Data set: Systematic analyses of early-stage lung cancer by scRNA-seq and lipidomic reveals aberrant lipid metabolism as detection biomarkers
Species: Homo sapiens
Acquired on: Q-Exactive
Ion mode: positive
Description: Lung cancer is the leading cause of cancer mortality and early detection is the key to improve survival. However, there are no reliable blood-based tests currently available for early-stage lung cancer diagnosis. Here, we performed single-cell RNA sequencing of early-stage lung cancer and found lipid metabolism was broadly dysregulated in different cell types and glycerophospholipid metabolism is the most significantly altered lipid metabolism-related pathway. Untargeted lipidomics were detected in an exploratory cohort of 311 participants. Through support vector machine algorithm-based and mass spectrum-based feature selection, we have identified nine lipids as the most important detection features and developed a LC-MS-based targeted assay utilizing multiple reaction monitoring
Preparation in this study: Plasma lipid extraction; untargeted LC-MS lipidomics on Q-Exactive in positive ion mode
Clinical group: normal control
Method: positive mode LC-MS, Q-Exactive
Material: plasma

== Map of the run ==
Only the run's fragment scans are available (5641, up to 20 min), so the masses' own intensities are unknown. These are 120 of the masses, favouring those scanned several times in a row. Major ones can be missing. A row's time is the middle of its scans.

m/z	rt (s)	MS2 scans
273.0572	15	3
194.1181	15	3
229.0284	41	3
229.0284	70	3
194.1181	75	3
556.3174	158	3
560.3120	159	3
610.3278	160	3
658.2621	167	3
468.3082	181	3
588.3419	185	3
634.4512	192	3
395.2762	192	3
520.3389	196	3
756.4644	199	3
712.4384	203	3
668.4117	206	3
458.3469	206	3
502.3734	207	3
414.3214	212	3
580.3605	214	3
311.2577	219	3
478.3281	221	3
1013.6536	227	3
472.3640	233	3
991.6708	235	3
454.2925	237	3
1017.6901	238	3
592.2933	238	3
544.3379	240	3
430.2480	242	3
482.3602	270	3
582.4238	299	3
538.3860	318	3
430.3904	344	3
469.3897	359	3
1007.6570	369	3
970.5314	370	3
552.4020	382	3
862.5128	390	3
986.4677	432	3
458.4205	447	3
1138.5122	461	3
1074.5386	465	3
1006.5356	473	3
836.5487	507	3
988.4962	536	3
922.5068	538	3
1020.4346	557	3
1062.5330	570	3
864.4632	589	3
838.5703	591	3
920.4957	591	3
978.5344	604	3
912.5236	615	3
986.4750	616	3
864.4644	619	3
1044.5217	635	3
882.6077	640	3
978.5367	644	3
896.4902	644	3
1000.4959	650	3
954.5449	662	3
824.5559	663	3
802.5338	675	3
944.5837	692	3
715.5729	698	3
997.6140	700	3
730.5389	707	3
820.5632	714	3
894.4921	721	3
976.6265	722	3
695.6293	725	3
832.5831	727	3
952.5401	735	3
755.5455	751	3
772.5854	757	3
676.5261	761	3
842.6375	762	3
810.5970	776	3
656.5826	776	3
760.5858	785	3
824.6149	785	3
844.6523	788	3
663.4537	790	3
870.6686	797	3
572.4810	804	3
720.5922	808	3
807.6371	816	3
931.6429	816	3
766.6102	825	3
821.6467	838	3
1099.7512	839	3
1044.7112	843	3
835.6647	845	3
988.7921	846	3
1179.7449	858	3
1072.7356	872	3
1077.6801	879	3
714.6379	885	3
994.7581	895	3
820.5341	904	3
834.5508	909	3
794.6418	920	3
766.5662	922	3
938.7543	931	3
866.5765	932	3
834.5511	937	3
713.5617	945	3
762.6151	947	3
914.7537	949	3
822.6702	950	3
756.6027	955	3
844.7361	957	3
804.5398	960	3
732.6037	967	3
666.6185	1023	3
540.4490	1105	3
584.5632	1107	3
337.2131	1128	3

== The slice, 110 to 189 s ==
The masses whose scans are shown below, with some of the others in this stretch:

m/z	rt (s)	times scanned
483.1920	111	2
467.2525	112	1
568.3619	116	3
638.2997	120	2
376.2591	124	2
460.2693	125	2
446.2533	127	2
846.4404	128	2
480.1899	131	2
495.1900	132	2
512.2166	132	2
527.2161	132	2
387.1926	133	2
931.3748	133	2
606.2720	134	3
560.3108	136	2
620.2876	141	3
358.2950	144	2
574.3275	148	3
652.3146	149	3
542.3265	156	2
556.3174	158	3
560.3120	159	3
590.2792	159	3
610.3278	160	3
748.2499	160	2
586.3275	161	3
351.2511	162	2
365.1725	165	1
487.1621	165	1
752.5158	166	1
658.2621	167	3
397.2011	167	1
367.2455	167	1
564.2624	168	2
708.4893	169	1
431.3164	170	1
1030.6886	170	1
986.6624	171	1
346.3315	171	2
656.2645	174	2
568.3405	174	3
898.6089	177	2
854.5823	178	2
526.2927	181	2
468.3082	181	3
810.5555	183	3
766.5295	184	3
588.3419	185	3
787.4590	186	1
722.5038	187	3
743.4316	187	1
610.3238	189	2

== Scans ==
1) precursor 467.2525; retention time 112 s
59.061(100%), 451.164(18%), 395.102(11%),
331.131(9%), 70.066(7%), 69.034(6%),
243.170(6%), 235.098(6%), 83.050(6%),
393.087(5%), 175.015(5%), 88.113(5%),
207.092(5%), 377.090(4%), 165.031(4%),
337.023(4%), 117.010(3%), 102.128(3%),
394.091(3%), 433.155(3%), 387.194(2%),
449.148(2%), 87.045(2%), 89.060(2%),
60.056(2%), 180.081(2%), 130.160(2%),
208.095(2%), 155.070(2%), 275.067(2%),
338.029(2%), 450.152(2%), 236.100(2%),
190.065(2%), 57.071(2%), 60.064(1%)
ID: Fragments with one fitting formula: 70.066 C4H8N+, 59.061 C2H7N2+.

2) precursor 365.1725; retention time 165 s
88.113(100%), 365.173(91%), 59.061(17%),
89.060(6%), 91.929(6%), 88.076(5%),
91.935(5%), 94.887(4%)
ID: Fragments with one fitting formula: 89.060 C4H9O2+, 88.113 C5H14N+, 88.076 C4H10NO+, 59.061 C2H7N2+.

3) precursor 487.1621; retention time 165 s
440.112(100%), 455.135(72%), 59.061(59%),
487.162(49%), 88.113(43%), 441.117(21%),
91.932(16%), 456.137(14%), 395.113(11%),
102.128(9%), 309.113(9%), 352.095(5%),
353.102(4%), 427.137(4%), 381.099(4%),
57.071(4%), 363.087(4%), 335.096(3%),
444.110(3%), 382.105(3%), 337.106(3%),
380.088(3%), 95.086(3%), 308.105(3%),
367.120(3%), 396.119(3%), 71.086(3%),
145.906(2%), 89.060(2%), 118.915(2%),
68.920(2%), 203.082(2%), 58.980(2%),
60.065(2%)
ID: Fragments with one fitting formula: 102.128 C6H16N+, 88.113 C5H14N+, 59.061 C2H7N2+.

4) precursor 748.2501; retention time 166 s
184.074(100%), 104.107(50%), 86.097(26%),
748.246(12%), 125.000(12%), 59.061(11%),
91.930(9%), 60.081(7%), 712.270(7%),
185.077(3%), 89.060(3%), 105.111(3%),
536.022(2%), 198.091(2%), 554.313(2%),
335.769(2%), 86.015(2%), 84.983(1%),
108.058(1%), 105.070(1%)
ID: Fragments with one fitting formula: 104.107 C5H14NO+, 86.097 C5H12N+, 60.081 C3H10N+, 59.061 C2H7N2+. Commonly read as 104.107 (choline), though other structures fit.

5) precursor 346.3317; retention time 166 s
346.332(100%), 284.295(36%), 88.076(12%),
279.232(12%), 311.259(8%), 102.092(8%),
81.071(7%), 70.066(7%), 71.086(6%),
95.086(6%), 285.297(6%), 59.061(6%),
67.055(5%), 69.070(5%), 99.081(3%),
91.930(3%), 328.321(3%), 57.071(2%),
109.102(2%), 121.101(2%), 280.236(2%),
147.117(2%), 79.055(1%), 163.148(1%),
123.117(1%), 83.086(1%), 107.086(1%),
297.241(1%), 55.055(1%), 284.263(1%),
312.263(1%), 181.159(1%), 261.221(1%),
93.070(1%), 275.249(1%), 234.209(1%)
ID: Best ion formula, uncertain: C20H44NO3+. Confidence 0.80.
Fragment ions: m/z 346.332 precursor | m/z 328.321 C20H42NO2+ (H2O lost) | m/z 284.295 C18H38NO+ (C2H6O2 lost) | m/z 147.117 C11H15+ | m/z 121.101 C9H13+ | m/z 109.102 C8H13+ | m/z 99.081 C6H11O+ | m/z 95.086 C7H11+ | m/z 81.071 C6H9+ | m/z 71.086 C5H11+ | m/z 69.070 C5H9+ | m/z 67.055 C5H7+ | m/z 57.071 C4H9+

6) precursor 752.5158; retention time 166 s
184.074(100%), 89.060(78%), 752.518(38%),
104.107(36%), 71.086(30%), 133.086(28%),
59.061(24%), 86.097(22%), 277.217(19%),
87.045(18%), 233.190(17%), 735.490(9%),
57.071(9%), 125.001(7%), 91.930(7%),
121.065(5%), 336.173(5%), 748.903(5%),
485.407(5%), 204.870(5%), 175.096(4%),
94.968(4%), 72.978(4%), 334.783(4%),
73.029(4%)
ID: Fragments with one fitting formula: 104.107 C5H14NO+, 89.060 C4H9O2+, 87.045 C4H7O2+, 86.097 C5H12N+, 71.086 C5H11+, 59.061 C2H7N2+, 57.071 C4H9+. Commonly read as 104.107 (choline), 89.060 (polyethylene glycol unit), though other structures fit.

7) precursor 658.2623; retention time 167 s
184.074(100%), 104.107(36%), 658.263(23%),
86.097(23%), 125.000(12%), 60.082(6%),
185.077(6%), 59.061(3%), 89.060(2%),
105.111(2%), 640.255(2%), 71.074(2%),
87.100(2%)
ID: Fragments with one fitting formula: 104.107 C5H14NO+, 86.097 C5H12N+, 60.082 C3H10N+. Commonly read as 104.107 (choline), though other structures fit.

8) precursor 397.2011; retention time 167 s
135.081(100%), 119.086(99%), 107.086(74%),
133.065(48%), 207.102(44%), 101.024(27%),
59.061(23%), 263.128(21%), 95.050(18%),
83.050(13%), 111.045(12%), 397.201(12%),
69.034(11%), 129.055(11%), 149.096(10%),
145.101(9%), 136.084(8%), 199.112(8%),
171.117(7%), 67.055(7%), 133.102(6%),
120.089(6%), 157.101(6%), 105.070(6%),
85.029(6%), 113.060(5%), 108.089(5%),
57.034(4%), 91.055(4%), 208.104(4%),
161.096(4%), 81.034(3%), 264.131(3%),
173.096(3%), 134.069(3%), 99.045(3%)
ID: Likely formula C24H28O5 ([M+H]+, ion C24H29O5+). Confidence 0.74.
Fragment ions: m/z 397.201 precursor | m/z 263.128 C15H19O4+ (C9H10O lost) | m/z 207.102 C12H15O3+ (C12H14O2 lost) | m/z 199.112 C14H15O+ (C10H14O4 lost) | m/z 171.117 C13H15+ | m/z 157.101 C12H13+ | m/z 149.096 C10H13O+ | m/z 145.101 C11H13+ | m/z 135.081 C9H11O+ | m/z 133.102 C10H13+ | m/z 133.065 C9H9O+ | m/z 129.055 C6H9O3+ | m/z 119.086 C9H11+ | m/z 113.060 C6H9O2+ | m/z 111.045 C6H7O2+ | m/z 107.086 C8H11+ | m/z 105.070 C8H9+ | m/z 101.024 C4H5O3+ | m/z 95.050 C6H7O+ | m/z 85.029 C4H5O2+ | m/z 83.050 C5H7O+ | m/z 69.034 C4H5O+ | m/z 67.055 C5H7+ | m/z 57.034 C3H5O+

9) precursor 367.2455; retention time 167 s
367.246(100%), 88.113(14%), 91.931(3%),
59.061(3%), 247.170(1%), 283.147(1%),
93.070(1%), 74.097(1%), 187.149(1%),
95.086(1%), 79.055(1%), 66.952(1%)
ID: Best ion formula, uncertain: C19H36NaO5+. Another ion of the same compound would help confirm this.

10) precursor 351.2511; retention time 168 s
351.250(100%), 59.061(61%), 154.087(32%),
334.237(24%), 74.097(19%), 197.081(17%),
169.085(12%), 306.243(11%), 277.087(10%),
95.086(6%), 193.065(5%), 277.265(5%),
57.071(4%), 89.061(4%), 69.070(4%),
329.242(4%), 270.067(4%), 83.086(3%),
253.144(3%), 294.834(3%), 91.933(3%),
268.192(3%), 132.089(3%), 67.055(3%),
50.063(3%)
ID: Fragments with one fitting formula: 95.086 C7H11+, 89.061 C4H9O2+, 83.086 C6H11+, 74.097 C4H12N+, 69.070 C5H9+, 59.061 C2H7N2+, 57.071 C4H9+.

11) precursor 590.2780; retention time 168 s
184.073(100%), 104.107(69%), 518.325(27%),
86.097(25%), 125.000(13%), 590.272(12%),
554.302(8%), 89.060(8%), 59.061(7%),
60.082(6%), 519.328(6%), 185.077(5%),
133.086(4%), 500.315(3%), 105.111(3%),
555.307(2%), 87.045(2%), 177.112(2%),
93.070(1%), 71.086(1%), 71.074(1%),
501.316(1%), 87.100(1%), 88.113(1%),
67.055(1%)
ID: Ranked ion formulas (unconfirmed): C32H45KN3O3S+, score 0.51. Top candidate: [M+K]+ of C32H45N3O3S. Under C32H45KN3O3S+: assigned product ions: 125.000 C4H6KO2+, 104.107 C5H14NO+, 86.097 C5H12N+, 60.082 C3H10N+, 59.061 C2H7N2+.

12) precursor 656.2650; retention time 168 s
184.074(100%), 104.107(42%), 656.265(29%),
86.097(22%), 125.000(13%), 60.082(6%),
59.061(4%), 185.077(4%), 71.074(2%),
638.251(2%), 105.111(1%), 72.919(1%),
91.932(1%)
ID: Fragments with one fitting formula: 104.107 C5H14NO+, 86.097 C5H12N+, 60.082 C3H10N+. Commonly read as 104.107 (choline), though other structures fit.

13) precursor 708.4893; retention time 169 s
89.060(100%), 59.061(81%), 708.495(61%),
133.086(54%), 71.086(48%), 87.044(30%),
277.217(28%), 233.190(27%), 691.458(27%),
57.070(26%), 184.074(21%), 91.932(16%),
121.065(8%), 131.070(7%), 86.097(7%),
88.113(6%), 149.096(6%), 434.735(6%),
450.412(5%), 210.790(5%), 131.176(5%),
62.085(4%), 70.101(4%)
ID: Best ion formula, uncertain: C36H70NO12+. Confidence 0.61.
Candidates for C36H66O12 [M+NH4]+, with the chance of each: Octoxynol-11, CC(C)(C)CC(C)(C)c1ccc(OCCOCCOCCOCCOCCOCCOCCOCCOCCOCCOCCO)cc1, p=44% | CCCCCCCCc1ccc(OCCOCCOCCOCCOCCOCCOCCOCCOCCOCCOCCO)cc1, p=4% | something else, p=52%
Fragment ions: m/z 708.495 precursor | m/z 277.217 C18H29O2+ | m/z 233.190 C16H25O+ | m/z 149.096 C10H13O+ | m/z 133.086 C6H13O3+ | m/z 131.070 C6H11O3+ | m/z 121.065 C8H9O+ | m/z 89.060 C4H9O2+ | m/z 87.044 C4H7O2+ | m/z 71.086 C5H11+ | m/z 57.070 C4H9+

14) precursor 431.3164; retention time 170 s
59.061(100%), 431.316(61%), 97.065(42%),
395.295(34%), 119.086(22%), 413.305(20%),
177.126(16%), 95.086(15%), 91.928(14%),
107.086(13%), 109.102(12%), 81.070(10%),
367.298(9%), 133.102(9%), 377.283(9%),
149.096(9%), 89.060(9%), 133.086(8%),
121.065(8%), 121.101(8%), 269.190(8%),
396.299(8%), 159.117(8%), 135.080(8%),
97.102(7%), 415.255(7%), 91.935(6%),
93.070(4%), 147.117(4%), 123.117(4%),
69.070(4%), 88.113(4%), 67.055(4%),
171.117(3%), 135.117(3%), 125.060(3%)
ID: Best ion formula, uncertain: C27H43O4+. Confidence 0.78.
Fragment ions: m/z 431.316 precursor | m/z 413.305 C27H41O3+ (H2O lost) | m/z 395.295 C27H39O2+ (2 H2O lost) | m/z 377.283 C27H37O+ (3 H2O lost) | m/z 367.298 C26H39O+ (CH2O2 + H2O lost) | m/z 269.190 C19H25O+ (C8H18O3 lost) | m/z 159.117 C12H15+ | m/z 149.096 C10H13O+ | m/z 135.080 C9H11O+ | m/z 133.102 C10H13+ | m/z 121.101 C9H13+ | m/z 121.065 C8H9O+ | m/z 119.086 C9H11+ | m/z 109.102 C8H13+ | m/z 107.086 C8H11+ | m/z 97.102 C7H13+ | m/z 97.065 C6H9O+ | m/z 95.086 C7H11+ | m/z 81.070 C6H9+

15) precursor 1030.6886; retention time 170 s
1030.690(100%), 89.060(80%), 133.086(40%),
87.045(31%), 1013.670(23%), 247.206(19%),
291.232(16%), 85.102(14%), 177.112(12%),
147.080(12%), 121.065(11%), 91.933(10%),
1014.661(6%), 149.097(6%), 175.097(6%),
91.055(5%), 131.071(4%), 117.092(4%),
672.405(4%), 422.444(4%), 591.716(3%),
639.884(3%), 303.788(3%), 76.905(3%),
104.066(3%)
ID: [M+NH4]+ of C51H96O19; best candidate, uncertain: CCCCCCCCCc1ccc(OCCOCCOCCOCCOCCOCCOCCOCCOCCOCCOCCOCCOCCOCCOCCOCCOCCOCCO)cc1. Confidence 0.66.
Candidates for C51H96O19 [M+NH4]+, with the chance of each: CCCCCCCCCc1ccc(OCCOCCOCCOCCOCCOCCOCCOCCOCCOCCOCCOCCOCCOCCOCCOCCOCCOCCO)cc1, p=66% | something else, p=34%
Fragment ions: m/z 1030.690 precursor | m/z 1014.661 C50H96NO19+ (CH4 lost) | m/z 1013.670 C51H97O19+ (NH3 lost) | m/z 291.232 C19H31O2+ | m/z 247.206 C17H27O+ | m/z 177.112 C8H17O4+ | m/z 175.097 C8H15O4+ | m/z 149.097 C10H13O+ | m/z 147.080 C10H11O+ | m/z 133.086 C6H13O3+ | m/z 131.071 C6H11O3+ | m/z 121.065 C8H9O+ | m/z 117.092 C6H13O2+ | m/z 91.055 C7H7+ | m/z 89.060 C4H9O2+ | m/z 87.045 C4H7O2+ | m/z 85.102 C6H13+

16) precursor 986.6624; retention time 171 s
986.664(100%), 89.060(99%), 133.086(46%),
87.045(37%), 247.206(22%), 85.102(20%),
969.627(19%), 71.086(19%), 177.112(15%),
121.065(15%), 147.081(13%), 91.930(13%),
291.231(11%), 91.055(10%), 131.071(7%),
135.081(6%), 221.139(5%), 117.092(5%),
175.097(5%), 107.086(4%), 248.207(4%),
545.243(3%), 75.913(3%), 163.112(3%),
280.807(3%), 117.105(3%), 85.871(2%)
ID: [M+NH4]+ of C49H92O18; a weak lead is CCCCCCCCCc1ccc(OCCOCCOCCOCCOCCOCCOCCOCCOCCOCCOCCOCCOCCOCCOCCOCCOCCO)cc1 or something close to it. Confidence 0.52.
Candidates for C49H92O18 [M+NH4]+, with the chance of each: CCCCCCCCCc1ccc(OCCOCCOCCOCCOCCOCCOCCOCCOCCOCCOCCOCCOCCOCCOCCOCCOCCO)cc1, p=37% | CCCCCCC(C)(C)c1ccc(OCCOCCOCCOCCOCCOCCOCCOCCOCCOCCOCCOCCOCCOCCOCCOCCOCCO)cc1, p=8% | CCCCCC(C)(CC)c1ccc(OCCOCCOCCOCCOCCOCCOCCOCCOCCOCCOCCOCCOCCOCCOCCOCCOCCO)cc1, p=7% | something else, p=48%
Fragment ions: m/z 986.664 precursor | m/z 291.231 C19H31O2+ | m/z 247.206 C17H27O+ | m/z 221.139 C10H21O5+ | m/z 177.112 C8H17O4+ | m/z 175.097 C8H15O4+ | m/z 147.081 C10H11O+ | m/z 135.081 C9H11O+ | m/z 133.086 C6H13O3+ | m/z 131.071 C6H11O3+ | m/z 121.065 C8H9O+ | m/z 117.092 C6H13O2+ | m/z 91.055 C7H7+ | m/z 89.060 C4H9O2+ | m/z 87.045 C4H7O2+ | m/z 85.102 C6H13+ | m/z 71.086 C5H11+

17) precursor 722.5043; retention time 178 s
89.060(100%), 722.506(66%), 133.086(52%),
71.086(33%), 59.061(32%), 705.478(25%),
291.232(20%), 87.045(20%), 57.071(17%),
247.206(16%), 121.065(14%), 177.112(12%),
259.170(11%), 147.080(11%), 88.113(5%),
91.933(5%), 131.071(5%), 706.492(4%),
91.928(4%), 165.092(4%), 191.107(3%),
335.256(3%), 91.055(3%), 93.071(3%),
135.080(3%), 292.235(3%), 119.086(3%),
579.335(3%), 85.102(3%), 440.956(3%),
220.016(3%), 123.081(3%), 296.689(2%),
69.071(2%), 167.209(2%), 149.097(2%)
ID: [M+NH4]+ of C37H68O12; a weak lead is CCCCCCCCCc1ccc(OCCOCCOCCOCCOCCOCCOCCOCCOCCOCCOCCO)cc1 or something close to it. Confidence 0.53.
Candidates for C37H68O12 [M+NH4]+, with the chance of each: CCCCCCCCCc1ccc(OCCOCCOCCOCCOCCOCCOCCOCCOCCOCCOCCO)cc1, p=35% | CCCCCCC(C)(C)c1ccc(OCCOCCOCCOCCOCCOCCOCCOCCOCCOCCOCCO)cc1, p=11% | CCC(C)CCC(CC)c1ccc(OCCOCCOCCOCCOCCOCCOCCOCCOCCOCCOCCO)cc1, p=7% | something else, p=47%
Fragment ions: m/z 722.506 precursor | m/z 705.478 C37H69O12+ (NH3 lost) | m/z 291.232 C19H31O2+ | m/z 259.170 C17H23O2+ | m/z 247.206 C17H27O+ | m/z 177.112 C8H17O4+ | m/z 147.080 C10H11O+ | m/z 133.086 C6H13O3+ | m/z 131.071 C6H11O3+ | m/z 121.065 C8H9O+ | m/z 89.060 C4H9O2+ | m/z 87.045 C4H7O2+ | m/z 71.086 C5H11+ | m/z 57.071 C4H9+

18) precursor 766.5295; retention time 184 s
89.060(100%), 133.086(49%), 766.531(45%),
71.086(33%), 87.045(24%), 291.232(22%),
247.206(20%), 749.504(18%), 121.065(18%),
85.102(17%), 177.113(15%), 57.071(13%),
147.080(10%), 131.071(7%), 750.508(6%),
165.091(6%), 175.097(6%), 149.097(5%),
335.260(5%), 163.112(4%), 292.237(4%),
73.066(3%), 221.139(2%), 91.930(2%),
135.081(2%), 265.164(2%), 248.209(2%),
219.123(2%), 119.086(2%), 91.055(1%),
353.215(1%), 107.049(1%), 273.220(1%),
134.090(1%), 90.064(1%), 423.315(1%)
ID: [M+NH4]+ of C39H72O13; a weak lead is CCCCCCCCCc1ccc(OCCOCCOCCOCCOCCOCCOCCOCCOCCOCCOCCOCCO)cc1 or something close to it. Confidence 0.53. Likely class: Phenol ethers.
Candidates for C39H72O13 [M+NH4]+, with the chance of each: CCCCCCCCCc1ccc(OCCOCCOCCOCCOCCOCCOCCOCCOCCOCCOCCOCCO)cc1, p=34% | CCCCCCC(C)(C)c1ccc(OCCOCCOCCOCCOCCOCCOCCOCCOCCOCCOCCOCCO)cc1, p=10% | CCC(C)CCC(CC)c1ccc(OCCOCCOCCOCCOCCOCCOCCOCCOCCOCCOCCOCCO)cc1, p=6% | CCCCC(CCCC)c1ccc(OCCOCCOCCOCCOCCOCCOCCOCCOCCOCCOCCOCCO)cc1, p=3% | something else, p=47%
Fragment ions: m/z 766.531 precursor | m/z 749.504 C39H73O13+ (NH3 lost) | m/z 335.260 C21H35O3+ | m/z 291.232 C19H31O2+ | m/z 247.206 C17H27O+ | m/z 177.113 C8H17O4+ | m/z 175.097 C8H15O4+ | m/z 165.091 C10H13O2+ | m/z 163.112 C11H15O+ | m/z 149.097 C10H13O+ | m/z 147.080 C10H11O+ | m/z 133.086 C6H13O3+ | m/z 131.071 C6H11O3+ | m/z 121.065 C8H9O+ | m/z 89.060 C4H9O2+ | m/z 87.045 C4H7O2+ | m/z 85.102 C6H13+ | m/z 71.086 C5H11+ | m/z 57.071 C4H9+

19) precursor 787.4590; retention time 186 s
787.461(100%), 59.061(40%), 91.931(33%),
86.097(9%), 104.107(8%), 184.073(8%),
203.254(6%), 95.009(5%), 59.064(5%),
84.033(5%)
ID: Appears at about the same time as scan 18, and together they fit one molecule, C39H72O13, as [M+NH4]+ there and [M+K]+ here. Without that clue: Fragments with one fitting formula: 104.107 C5H14NO+, 86.097 C5H12N+, 59.061 C2H7N2+. Commonly read as 104.107 (choline), though other structures fit.

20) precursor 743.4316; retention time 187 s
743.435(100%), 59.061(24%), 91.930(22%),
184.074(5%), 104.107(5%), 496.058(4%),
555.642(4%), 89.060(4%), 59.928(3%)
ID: Comes out with scan 17, and the two masses fit one molecule, C37H68O12, as [M+NH4]+ there and [M+K]+ here. That would make the ion C37H68KO12+.

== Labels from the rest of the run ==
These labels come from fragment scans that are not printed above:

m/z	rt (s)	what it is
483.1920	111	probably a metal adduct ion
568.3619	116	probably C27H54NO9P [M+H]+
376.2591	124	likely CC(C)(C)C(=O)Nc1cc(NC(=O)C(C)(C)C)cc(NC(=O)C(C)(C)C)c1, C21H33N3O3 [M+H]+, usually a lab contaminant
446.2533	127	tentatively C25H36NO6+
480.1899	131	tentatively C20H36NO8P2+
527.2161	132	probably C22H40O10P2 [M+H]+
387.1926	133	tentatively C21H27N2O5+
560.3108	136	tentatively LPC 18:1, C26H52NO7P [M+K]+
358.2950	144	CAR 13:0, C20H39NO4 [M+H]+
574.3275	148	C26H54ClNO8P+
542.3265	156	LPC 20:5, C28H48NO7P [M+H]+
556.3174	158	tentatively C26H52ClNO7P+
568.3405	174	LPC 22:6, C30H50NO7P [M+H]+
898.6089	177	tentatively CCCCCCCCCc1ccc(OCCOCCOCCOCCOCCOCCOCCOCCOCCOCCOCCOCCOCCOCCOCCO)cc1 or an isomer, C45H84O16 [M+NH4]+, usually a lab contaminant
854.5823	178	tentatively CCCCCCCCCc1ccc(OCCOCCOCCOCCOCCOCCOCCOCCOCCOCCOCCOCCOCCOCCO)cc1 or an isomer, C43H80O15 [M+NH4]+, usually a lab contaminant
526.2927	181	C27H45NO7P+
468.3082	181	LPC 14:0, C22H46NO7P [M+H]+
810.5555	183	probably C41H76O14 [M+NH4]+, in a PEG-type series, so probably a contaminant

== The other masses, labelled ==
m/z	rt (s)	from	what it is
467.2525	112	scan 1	unknown
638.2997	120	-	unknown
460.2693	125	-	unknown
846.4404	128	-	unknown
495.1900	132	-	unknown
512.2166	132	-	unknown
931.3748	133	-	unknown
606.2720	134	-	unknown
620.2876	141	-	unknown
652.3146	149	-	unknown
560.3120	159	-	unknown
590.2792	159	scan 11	unknown
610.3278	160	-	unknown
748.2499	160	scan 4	unknown
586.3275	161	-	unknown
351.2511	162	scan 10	unknown
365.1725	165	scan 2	unknown
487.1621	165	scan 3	unknown
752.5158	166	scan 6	unknown
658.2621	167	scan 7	unknown
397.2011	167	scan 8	probably C24H28O5 [M+H]+
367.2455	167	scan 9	tentatively C19H36NaO5+
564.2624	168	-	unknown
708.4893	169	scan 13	tentatively C36H70NO12+
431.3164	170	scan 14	tentatively C27H43O4+
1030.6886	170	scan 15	tentatively CCCCCCCCCc1ccc(OCCOCCOCCOCCOCCOCCOCCOCCOCCOCCOCCOCCOCCOCCOCCOCCOCCOCCO)cc1, C51H96O19 [M+NH4]+, usually a lab contaminant
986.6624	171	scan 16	tentatively CCCCCCCCCc1ccc(OCCOCCOCCOCCOCCOCCOCCOCCOCCOCCOCCOCCOCCOCCOCCOCCOCCO)cc1 or an isomer, C49H92O18 [M+NH4]+, usually a lab contaminant
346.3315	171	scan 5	tentatively C20H44NO3+
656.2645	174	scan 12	unknown
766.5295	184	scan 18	tentatively CCCCCCCCCc1ccc(OCCOCCOCCOCCOCCOCCOCCOCCOCCOCCOCCOCCO)cc1 or an isomer, C39H72O13 [M+NH4]+, usually a lab contaminant
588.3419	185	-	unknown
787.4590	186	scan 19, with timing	probably [M+K]+ of the molecule that gives 766.5295 (C39H72O13), usually a lab contaminant
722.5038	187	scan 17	tentatively CCCCCCCCCc1ccc(OCCOCCOCCOCCOCCOCCOCCOCCOCCOCCOCCO)cc1 or an isomer, C37H68O12 [M+NH4]+, usually a lab contaminant
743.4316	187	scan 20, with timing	probably [M+K]+ of the molecule that gives 722.5038 (C37H68O12), usually a lab contaminant
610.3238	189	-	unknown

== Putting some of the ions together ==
- At 184 s, 2 masses probably come from one molecule, tentatively CCCCCCCCCc1ccc(OCCOCCOCCOCCOCCOCCOCCOCCOCCOCCOCCOCCO)cc1 or an isomer (C39H72O13), usually a lab contaminant: 766.5295 [M+NH4]+ and 787.4590 [M+K]+.
- At 187 s, 2 masses probably come from one molecule, tentatively CCCCCCCCCc1ccc(OCCOCCOCCOCCOCCOCCOCCOCCOCCOCCOCCO)cc1 or an isomer (C37H68O12), usually a lab contaminant: 722.5038 [M+NH4]+ and 743.4316 [M+K]+.